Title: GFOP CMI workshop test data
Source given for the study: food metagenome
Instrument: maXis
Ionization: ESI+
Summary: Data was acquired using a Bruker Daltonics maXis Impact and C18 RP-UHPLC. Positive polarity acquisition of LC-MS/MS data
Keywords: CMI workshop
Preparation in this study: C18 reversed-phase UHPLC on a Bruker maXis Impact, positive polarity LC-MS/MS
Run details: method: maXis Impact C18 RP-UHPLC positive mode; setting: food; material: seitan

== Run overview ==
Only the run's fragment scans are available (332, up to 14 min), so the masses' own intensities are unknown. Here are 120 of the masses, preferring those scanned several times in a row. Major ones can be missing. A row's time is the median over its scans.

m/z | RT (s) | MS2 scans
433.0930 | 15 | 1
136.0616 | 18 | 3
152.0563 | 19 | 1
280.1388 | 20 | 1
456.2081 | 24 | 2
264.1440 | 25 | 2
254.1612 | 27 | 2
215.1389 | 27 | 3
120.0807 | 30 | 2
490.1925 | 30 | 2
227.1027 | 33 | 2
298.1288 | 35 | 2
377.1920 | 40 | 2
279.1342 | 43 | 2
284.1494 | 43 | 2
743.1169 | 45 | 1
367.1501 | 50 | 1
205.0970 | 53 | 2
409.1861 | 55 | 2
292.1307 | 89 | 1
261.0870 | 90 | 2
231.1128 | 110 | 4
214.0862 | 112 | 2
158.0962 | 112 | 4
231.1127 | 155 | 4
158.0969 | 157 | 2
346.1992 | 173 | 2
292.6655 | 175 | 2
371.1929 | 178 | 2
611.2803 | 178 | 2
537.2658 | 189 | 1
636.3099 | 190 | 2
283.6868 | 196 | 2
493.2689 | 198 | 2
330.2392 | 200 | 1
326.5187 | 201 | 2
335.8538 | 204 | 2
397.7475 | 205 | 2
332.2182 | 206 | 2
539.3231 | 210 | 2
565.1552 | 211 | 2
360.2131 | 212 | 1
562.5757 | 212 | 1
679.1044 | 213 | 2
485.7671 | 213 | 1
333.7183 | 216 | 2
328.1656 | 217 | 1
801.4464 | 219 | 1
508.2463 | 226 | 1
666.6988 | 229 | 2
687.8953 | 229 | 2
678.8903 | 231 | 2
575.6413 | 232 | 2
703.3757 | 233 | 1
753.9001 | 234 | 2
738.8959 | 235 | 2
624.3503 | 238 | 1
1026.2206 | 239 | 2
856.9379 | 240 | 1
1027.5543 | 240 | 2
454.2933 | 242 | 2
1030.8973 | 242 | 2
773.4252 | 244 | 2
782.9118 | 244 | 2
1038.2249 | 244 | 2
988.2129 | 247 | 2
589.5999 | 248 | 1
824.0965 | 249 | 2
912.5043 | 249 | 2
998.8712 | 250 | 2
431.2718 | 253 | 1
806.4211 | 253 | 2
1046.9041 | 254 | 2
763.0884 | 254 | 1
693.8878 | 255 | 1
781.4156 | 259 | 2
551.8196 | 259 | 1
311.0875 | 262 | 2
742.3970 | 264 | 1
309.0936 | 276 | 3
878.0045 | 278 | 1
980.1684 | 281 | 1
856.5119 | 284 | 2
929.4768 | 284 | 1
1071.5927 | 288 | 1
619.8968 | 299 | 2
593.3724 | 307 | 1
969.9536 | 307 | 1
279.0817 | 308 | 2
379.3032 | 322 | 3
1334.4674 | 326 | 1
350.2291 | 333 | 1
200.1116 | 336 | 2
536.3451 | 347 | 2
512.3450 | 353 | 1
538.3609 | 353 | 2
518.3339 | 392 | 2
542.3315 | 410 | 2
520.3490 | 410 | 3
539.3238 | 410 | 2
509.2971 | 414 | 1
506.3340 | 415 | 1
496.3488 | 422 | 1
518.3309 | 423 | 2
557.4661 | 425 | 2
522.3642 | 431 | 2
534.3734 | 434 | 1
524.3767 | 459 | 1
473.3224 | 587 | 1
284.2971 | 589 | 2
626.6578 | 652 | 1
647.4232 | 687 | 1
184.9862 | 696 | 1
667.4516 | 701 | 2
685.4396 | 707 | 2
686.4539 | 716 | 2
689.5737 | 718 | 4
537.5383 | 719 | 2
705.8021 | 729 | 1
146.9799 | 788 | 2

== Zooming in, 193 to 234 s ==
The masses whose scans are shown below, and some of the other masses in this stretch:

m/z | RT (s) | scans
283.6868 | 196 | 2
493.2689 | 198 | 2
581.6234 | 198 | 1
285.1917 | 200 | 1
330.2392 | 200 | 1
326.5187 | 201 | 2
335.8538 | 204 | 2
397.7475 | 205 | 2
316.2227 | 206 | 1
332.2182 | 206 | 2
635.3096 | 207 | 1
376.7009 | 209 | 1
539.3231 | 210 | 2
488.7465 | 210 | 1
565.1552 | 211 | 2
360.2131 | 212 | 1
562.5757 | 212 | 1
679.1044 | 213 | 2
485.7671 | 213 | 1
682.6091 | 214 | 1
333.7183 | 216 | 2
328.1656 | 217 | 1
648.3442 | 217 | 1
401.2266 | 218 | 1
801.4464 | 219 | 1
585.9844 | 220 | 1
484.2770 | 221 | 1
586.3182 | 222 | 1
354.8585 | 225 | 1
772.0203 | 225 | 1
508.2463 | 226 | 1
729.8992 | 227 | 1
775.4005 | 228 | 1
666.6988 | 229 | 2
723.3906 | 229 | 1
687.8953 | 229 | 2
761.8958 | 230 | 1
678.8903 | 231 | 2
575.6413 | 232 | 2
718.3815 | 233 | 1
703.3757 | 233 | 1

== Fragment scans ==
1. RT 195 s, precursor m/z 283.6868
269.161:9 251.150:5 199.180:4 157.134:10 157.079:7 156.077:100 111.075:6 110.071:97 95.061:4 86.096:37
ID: Formula: undetermined. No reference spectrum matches.

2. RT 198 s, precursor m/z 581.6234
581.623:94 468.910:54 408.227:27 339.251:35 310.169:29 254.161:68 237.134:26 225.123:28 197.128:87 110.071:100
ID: Formula: undetermined. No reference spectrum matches.

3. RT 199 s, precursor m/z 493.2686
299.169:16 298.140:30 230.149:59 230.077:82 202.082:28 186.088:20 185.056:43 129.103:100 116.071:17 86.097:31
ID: By mass alone: 129.103 C6H13N2O+, 116.071 C5H10NO2+, 86.097 C5H12N+. Possible markers: 86.097 (leucine or isoleucine immonium). Formula: undetermined. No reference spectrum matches.

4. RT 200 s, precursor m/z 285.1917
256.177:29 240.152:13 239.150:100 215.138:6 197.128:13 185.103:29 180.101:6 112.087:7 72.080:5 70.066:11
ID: Tentative composition C13H25N4O3+. This spectrum alone may not be enough to confirm it.
Assigned peaks:
- 239.150 = C11H19N4O2+ (loss of C2H6O)
- 215.138 = C10H19N2O3+ (loss of C3H6N2)
- 197.128 = C10H17N2O2+ (loss of C3H8N2O)
- 185.103 = C7H13N4O2+ (loss of C6H12O)
- 112.087 = C5H10N3+ (loss of C8H15NO3)
- 72.080 = C4H10N+
- 70.066 = C4H8N+

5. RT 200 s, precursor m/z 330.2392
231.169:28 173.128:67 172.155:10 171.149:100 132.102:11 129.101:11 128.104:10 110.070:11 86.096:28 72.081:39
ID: C16H32N3O4+; most likely C16H31N3O4 as [M+H]+. No structure assigned.
Assigned peaks:
- 173.128 = C8H17N2O2+ (loss of C8H15NO2)
- 171.149 = C9H19N2O+ (loss of C7H13NO3)
- 132.102 = C6H14NO2+ (loss of C10H18N2O2)
- 129.101 = C6H13N2O+
- 110.070 = C5H8N3+
- 86.096 = C5H12N+
- 72.081 = C4H10N+

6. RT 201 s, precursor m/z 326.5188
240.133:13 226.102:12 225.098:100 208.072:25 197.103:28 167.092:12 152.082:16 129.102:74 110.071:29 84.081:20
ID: By mass alone: 110.071 C5H8N3+, 84.081 C5H10N+. Possible markers: 110.071 (histidine immonium), 84.081 (lysine or pipecolate immonium). Formula: undetermined. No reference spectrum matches.

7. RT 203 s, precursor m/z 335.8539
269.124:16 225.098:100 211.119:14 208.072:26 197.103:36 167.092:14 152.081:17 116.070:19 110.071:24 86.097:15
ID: By mass alone: 116.070 C5H10NO2+, 110.071 C5H8N3+, 86.097 C5H12N+. Possible markers: 110.071 (histidine immonium). Formula: undetermined. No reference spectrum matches.

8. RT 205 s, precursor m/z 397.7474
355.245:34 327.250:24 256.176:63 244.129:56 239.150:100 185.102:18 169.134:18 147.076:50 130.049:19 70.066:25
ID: By mass alone: 147.076 C5H11N2O3+, 130.049 C5H8NO3+, 70.066 C4H8N+. Possible markers: 70.066 (proline immonium). Formula: undetermined. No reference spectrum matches.

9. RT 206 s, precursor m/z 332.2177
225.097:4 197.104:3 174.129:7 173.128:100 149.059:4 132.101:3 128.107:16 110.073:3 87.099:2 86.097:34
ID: C15H30N3O5+; most likely C15H29N3O5 as [M+H]+. No structure assigned.
Structure candidates for C15H29N3O5 [M+H]+, most likely first:
- Ser-Ile-Ile, CCC(C)C(NC(=O)C(NC(=O)C(N)CO)C(C)CC)C(=O)O (16%)
- Ser-Ile-Leu, CCC(C)C(NC(=O)C(N)CO)C(=O)NC(CC(C)C)C(=O)O (10%)
- Ser-Leu-Leu, CC(C)CC(NC(=O)C(CC(C)C)NC(=O)C(N)CO)C(=O)O (4%)
- Ser-Leu-Ile, CCC(C)C(NC(=O)C(CC(C)C)NC(=O)C(N)CO)C(=O)O (4%)
- other (66%)
Assigned peaks:
- 173.128 = C8H17N2O2+ (loss of C7H13NO3)
- 128.107 = C7H14NO+
- 86.097 = C5H12N+

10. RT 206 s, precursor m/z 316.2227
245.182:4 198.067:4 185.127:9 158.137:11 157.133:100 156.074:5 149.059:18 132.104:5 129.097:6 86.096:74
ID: C15H30N3O4+; most likely C15H29N3O4 as [M+H]+. No structure assigned.
Structure candidates for C15H29N3O4 [M+H]+, most likely first:
- Ala-Ile-Ile, CCC(C)C(NC(=O)C(NC(=O)C(C)N)C(C)CC)C(=O)O (8%)
- Ala-Ile-Leu, CCC(C)C(NC(=O)C(C)N)C(=O)NC(CC(C)C)C(=O)O (6%)
- Ala-Leu-Ile, CCC(C)C(NC(=O)C(CC(C)C)NC(=O)C(C)N)C(=O)O (5%)
- Ala-Leu-Leu, CC(C)CC(NC(=O)C(CC(C)C)NC(=O)C(C)N)C(=O)O (3%)
- other (78%)
Assigned peaks:
- 185.127 = C9H17N2O2+ (loss of C6H13NO2)
- 157.133 = C8H17N2O+ (loss of C7H13NO3)
- 149.059 = C7H7N3O+•
- 86.096 = C5H12N+

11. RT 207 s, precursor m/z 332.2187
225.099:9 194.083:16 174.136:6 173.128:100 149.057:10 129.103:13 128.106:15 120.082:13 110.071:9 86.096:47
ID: C15H30N3O5+; most likely C15H29N3O5 as [M+H]+. No structure assigned. Likely class: Carboxylic acids and derivatives.
Structure candidates for C15H29N3O5 [M+H]+, most likely first:
- Ser-Leu-Leu, CC(C)CC(NC(=O)C(CC(C)C)NC(=O)C(N)CO)C(=O)O (8%)
- Ser-Leu-Ile, CCC(C)C(NC(=O)C(CC(C)C)NC(=O)C(N)CO)C(=O)O (5%)
- Ser-Ile-Ile, CCC(C)C(NC(=O)C(NC(=O)C(N)CO)C(C)CC)C(=O)O (5%)
- Ser-Ile-Leu, CCC(C)C(NC(=O)C(N)CO)C(=O)NC(CC(C)C)C(=O)O (4%)
- other (78%)
Assigned peaks:
- 173.128 = C8H17N2O2+ (loss of C7H13NO3)
- 149.057 = C4H9N2O4+ (loss of C11H21NO)
- 129.103 = C6H13N2O+
- 128.106 = C7H14NO+
- 110.071 = C5H8N3+
- 86.096 = C5H12N+

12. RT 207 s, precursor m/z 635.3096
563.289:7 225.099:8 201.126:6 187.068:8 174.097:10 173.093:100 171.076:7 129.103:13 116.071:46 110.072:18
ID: By mass alone: 171.076 C7H11N2O3+, 129.103 C6H13N2O+, 116.071 C5H10NO2+. Formula: undetermined. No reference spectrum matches.

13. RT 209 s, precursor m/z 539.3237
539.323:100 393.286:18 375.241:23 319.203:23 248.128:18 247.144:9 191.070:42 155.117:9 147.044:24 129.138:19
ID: C30H43N4O5+; most likely C30H42N4O5 as [M+H]+. No structure assigned.
Structure candidates for C30H42N4O5 [M+H]+, most likely first:
- COc1ccc(C=CC(=O)N2CCCCNCCCNC(c3ccc(O)cc3)CC(=O)NCCC2)cc1OC (in silico) (13%)
- other (87%)
Assigned peaks:
- 539.323 = C30H43N4O5+ precursor
- 393.286 = C21H37N4O3+ (loss of C9H6O2)
- 375.241 = C22H33NO4+•
- 319.203 = C18H27N2O3+
- 248.128 = C14H18NO3+
- 247.144 = C14H19N2O2+
- 191.070 = C11H11O3+
- 155.117 = C8H15N2O+
- 147.044 = C9H7O2+
- 129.138 = C7H17N2+

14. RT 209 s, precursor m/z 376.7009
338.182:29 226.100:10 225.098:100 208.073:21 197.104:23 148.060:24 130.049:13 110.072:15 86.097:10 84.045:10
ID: By mass alone: 86.097 C5H12N+, 84.045 C4H6NO+. Formula: undetermined. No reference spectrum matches.

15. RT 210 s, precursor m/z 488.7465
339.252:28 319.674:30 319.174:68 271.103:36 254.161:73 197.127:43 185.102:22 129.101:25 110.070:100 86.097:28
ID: By mass alone: 86.097 C5H12N+. Possible markers: 86.097 (leucine or isoleucine immonium). Formula: undetermined. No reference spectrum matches.

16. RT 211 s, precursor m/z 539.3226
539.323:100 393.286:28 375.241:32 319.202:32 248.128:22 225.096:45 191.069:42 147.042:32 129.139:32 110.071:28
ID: C30H43N4O5+; most likely C30H42N4O5 as [M+H]+. No structure assigned. This scan alone may not settle the call.
Structure candidates for C30H42N4O5 [M+H]+, most likely first:
- COc1ccc(C=CC(=O)N2CCCCNCCCNC(c3ccc(O)cc3)CC(=O)NCCC2)cc1OC (in silico) (12%)
- other (88%)
Assigned peaks:
- 539.323 = C30H43N4O5+ precursor
- 393.286 = C21H37N4O3+ (loss of C9H6O2)
- 319.202 = C18H27N2O3+
- 248.128 = C14H18NO3+
- 191.069 = C9H9N3O2+•
- 147.042 = C7H5N3O+•
- 129.139 = C7H17N2+
- 110.071 = C5H8N3+

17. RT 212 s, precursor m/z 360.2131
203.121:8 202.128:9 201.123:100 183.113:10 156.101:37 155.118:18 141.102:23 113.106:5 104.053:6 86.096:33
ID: C16H30N3O6+; most likely C16H29N3O6 as [M+H]+. No structure assigned. Likely class: Polypeptides.
Structure candidates for C16H29N3O6 [M+H]+, most likely first:
- Asp-Ile-Ile, CCC(C)C(NC(=O)C(NC(=O)C(N)CC(=O)O)C(C)CC)C(=O)O (11%)
- Asp-Leu-Ile, CCC(C)C(NC(=O)C(CC(C)C)NC(=O)C(N)CC(=O)O)C(=O)O (8%)
- Asp-Leu-Leu, CC(C)CC(NC(=O)C(CC(C)C)NC(=O)C(N)CC(=O)O)C(=O)O (7%)
- Asp-Ile-Leu, CCC(C)C(NC(=O)C(N)CC(=O)O)C(=O)NC(CC(C)C)C(=O)O (7%)
- other (67%)
Assigned peaks:
- 201.123 = C9H17N2O3+ (loss of C7H13NO3)
- 183.113 = C9H15N2O2+ (loss of C7H15NO4)
- 156.101 = C8H14NO2+
- 155.118 = C8H15N2O+
- 141.102 = C7H13N2O+
- 86.096 = C5H12N+

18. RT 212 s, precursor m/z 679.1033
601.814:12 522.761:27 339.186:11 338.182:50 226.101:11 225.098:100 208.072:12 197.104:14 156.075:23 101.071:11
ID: By mass alone: 101.071 C4H9N2O+. Formula: undetermined. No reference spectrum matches.

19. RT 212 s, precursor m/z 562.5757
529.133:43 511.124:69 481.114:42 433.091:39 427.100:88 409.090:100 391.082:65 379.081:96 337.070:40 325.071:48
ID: Formula: undetermined. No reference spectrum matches.

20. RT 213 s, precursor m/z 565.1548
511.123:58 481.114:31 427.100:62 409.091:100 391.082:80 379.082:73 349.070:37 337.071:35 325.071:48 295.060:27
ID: Composition C26H29O14+; not identified further. Likely class: Flavonoids.
Assigned peaks:
- 511.123 = C26H23O11+ (loss of 3 H2O)
- 481.114 = C25H21O10+
- 427.100 = C22H19O9+ (loss of C4H10O5)
- 337.071 = C19H13O6+
- 325.071 = C18H13O6+
- 295.060 = C17H11O5+

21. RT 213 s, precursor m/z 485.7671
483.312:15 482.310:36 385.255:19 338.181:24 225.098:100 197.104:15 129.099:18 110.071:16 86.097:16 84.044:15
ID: By mass alone: 110.071 C5H8N3+, 86.097 C5H12N+, 84.044 C4H6NO+. Possible markers: 110.071 (histidine immonium), 86.097 (leucine or isoleucine immonium), 84.044 (glutamate or glutamine fragment). Formula: undetermined. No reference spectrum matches.

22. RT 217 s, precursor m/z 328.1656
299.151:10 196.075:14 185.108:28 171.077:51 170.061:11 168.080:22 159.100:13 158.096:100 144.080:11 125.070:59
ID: C18H22N3O3+; most likely C18H21N3O3 as [M+H]+. No structure assigned. Likely class: Harmala alkaloids.
Structure candidates for C18H21N3O3 [M+H]+, most likely first:
- CC1NC(C(=O)N2CCCC2C(=O)O)Cc2c1[nH]c1ccccc21 (in silico) (17%)
- other (83%)
Assigned peaks:
- 196.075 = C13H10NO+ (loss of C5H12N2O2)
- 185.108 = C12H13N2+ (loss of C6H9NO3)
- 171.077 = C7H11N2O3+ (loss of C11H11N)
- 170.061 = C11H8NO+ (loss of C7H14N2O2)
- 168.080 = C12H10N+ (loss of C6H12N2O3)
- 158.096 = C11H12N+ (loss of C7H10N2O3)
- 144.080 = C10H10N+ (loss of C8H12N2O3)
- 125.070 = C6H9N2O+

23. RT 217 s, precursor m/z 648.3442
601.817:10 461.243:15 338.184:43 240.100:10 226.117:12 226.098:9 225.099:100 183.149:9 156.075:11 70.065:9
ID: By mass alone: 70.065 C4H8N+. Formula: undetermined. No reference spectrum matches.

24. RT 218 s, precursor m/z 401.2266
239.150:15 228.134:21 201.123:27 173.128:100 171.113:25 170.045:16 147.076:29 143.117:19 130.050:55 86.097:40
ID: By mass alone: 171.113 C8H15N2O2+, 130.050 C5H8NO3+, 86.097 C5H12N+. Possible markers: 86.097 (leucine or isoleucine immonium). Formula: undetermined. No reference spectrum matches.

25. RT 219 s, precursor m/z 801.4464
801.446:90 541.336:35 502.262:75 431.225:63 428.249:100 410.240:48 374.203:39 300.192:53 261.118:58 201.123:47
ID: Formula: undetermined. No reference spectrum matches.

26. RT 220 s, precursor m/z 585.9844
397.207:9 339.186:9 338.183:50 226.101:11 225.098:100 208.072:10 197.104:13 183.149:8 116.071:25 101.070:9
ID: By mass alone: 116.071 C5H10NO2+, 101.070 C4H9N2O+. Formula: undetermined. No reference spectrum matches.

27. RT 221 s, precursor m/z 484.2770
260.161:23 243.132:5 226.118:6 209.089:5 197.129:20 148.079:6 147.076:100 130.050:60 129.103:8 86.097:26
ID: C22H38N5O7+; most likely C22H37N5O7 as [M+H]+. No structure assigned. Likely class: Polypeptides.
Structure candidates for C22H37N5O7 [M+H]+, most likely first:
- CCC(C)C(NC(=O)C1CCC(=O)N1)C(=O)NC(CC(C)C)C(=O)NC(CCC(N)=O)C(=O)O (in silico) (9%)
- CC(C)CC(NC(=O)C(CC(C)C)NC(=O)C1CCC(=O)N1)C(=O)NC(CCC(N)=O)C(=O)O (in silico) (4%)
- other (87%)
Assigned peaks:
- 260.161 = C11H22N3O4+
- 226.118 = C10H16N3O3+
- 209.089 = C5H13N4O5+
- 197.129 = C10H17N2O2+
- 147.076 = C5H11N2O3+
- 130.050 = C5H8NO3+
- 129.103 = C6H13N2O+
- 86.097 = C5H12N+

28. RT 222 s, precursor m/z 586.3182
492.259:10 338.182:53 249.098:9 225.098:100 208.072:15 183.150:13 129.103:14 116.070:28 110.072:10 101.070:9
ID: By mass alone: 116.070 C5H10NO2+, 101.070 C4H9N2O+. Formula: undetermined. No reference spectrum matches.

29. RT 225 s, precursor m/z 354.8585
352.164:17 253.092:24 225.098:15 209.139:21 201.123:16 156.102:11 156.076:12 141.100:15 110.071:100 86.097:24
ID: By mass alone: 110.071 C5H8N3+. Possible markers: 110.071 (histidine immonium). Formula: undetermined. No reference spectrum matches.

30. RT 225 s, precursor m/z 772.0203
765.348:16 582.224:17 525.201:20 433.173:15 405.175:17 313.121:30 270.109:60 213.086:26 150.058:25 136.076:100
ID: By mass alone: 136.076 C8H10NO+. Possible markers: 136.076 (tyrosine immonium). Formula: undetermined. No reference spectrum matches.

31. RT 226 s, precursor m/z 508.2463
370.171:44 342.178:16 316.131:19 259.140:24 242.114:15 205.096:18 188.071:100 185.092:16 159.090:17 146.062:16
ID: Formula: undetermined. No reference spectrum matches.

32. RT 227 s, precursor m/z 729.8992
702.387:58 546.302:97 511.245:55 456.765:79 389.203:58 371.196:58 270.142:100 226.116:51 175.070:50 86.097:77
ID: By mass alone: 86.097 C5H12N+. Possible markers: 86.097 (leucine or isoleucine immonium). Formula: undetermined. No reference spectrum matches.

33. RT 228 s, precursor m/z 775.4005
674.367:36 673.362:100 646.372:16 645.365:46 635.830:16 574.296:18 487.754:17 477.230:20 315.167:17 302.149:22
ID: Formula: undetermined. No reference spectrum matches.

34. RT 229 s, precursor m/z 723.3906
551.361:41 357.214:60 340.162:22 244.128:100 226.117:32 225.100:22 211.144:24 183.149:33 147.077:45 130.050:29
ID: By mass alone: 147.077 C5H11N2O3+, 130.050 C5H8NO3+. Formula: undetermined. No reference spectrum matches.

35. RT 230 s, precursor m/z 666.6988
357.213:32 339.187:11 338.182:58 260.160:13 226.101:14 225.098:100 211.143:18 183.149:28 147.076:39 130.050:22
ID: By mass alone: 147.076 C5H11N2O3+, 130.050 C5H8NO3+. Formula: undetermined. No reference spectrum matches.

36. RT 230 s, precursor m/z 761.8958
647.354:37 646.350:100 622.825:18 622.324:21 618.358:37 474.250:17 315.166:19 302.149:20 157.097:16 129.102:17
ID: By mass alone: 157.097 C7H13N2O2+. Formula: undetermined. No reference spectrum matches.

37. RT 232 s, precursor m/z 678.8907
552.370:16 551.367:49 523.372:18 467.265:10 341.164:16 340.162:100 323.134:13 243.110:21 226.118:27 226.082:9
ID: Formula: undetermined. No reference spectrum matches.

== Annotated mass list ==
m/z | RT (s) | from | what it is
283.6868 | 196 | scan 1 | unknown
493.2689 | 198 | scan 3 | unknown
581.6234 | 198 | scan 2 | unknown
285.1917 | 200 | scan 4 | tentatively C13H25N4O3+
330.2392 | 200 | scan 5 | probably C16H31N3O4 [M+H]+
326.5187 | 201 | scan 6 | unknown
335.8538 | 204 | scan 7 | unknown
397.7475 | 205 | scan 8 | unknown
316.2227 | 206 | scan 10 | probably C15H29N3O4 [M+H]+
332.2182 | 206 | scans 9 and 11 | probably C15H29N3O5 [M+H]+
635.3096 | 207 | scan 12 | unknown
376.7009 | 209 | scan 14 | unknown
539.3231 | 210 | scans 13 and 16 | probably C30H42N4O5 [M+H]+
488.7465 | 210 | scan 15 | unknown
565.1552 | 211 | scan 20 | C26H29O14+
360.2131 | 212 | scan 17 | probably C16H29N3O6 [M+H]+
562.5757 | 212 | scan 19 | unknown
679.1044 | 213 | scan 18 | unknown
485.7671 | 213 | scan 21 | unknown
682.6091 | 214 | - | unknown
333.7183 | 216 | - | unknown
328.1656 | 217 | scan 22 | probably C18H21N3O3 [M+H]+
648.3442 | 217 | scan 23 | unknown
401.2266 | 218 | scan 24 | unknown
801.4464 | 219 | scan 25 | unknown
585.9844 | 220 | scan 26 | unknown
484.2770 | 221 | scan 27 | probably C22H37N5O7 [M+H]+
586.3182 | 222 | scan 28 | unknown
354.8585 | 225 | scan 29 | unknown
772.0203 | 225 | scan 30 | unknown
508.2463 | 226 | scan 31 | unknown
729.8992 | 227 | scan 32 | unknown
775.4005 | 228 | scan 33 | unknown
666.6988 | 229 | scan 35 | unknown
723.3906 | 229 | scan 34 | unknown
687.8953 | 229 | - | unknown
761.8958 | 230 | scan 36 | unknown
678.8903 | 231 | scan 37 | unknown
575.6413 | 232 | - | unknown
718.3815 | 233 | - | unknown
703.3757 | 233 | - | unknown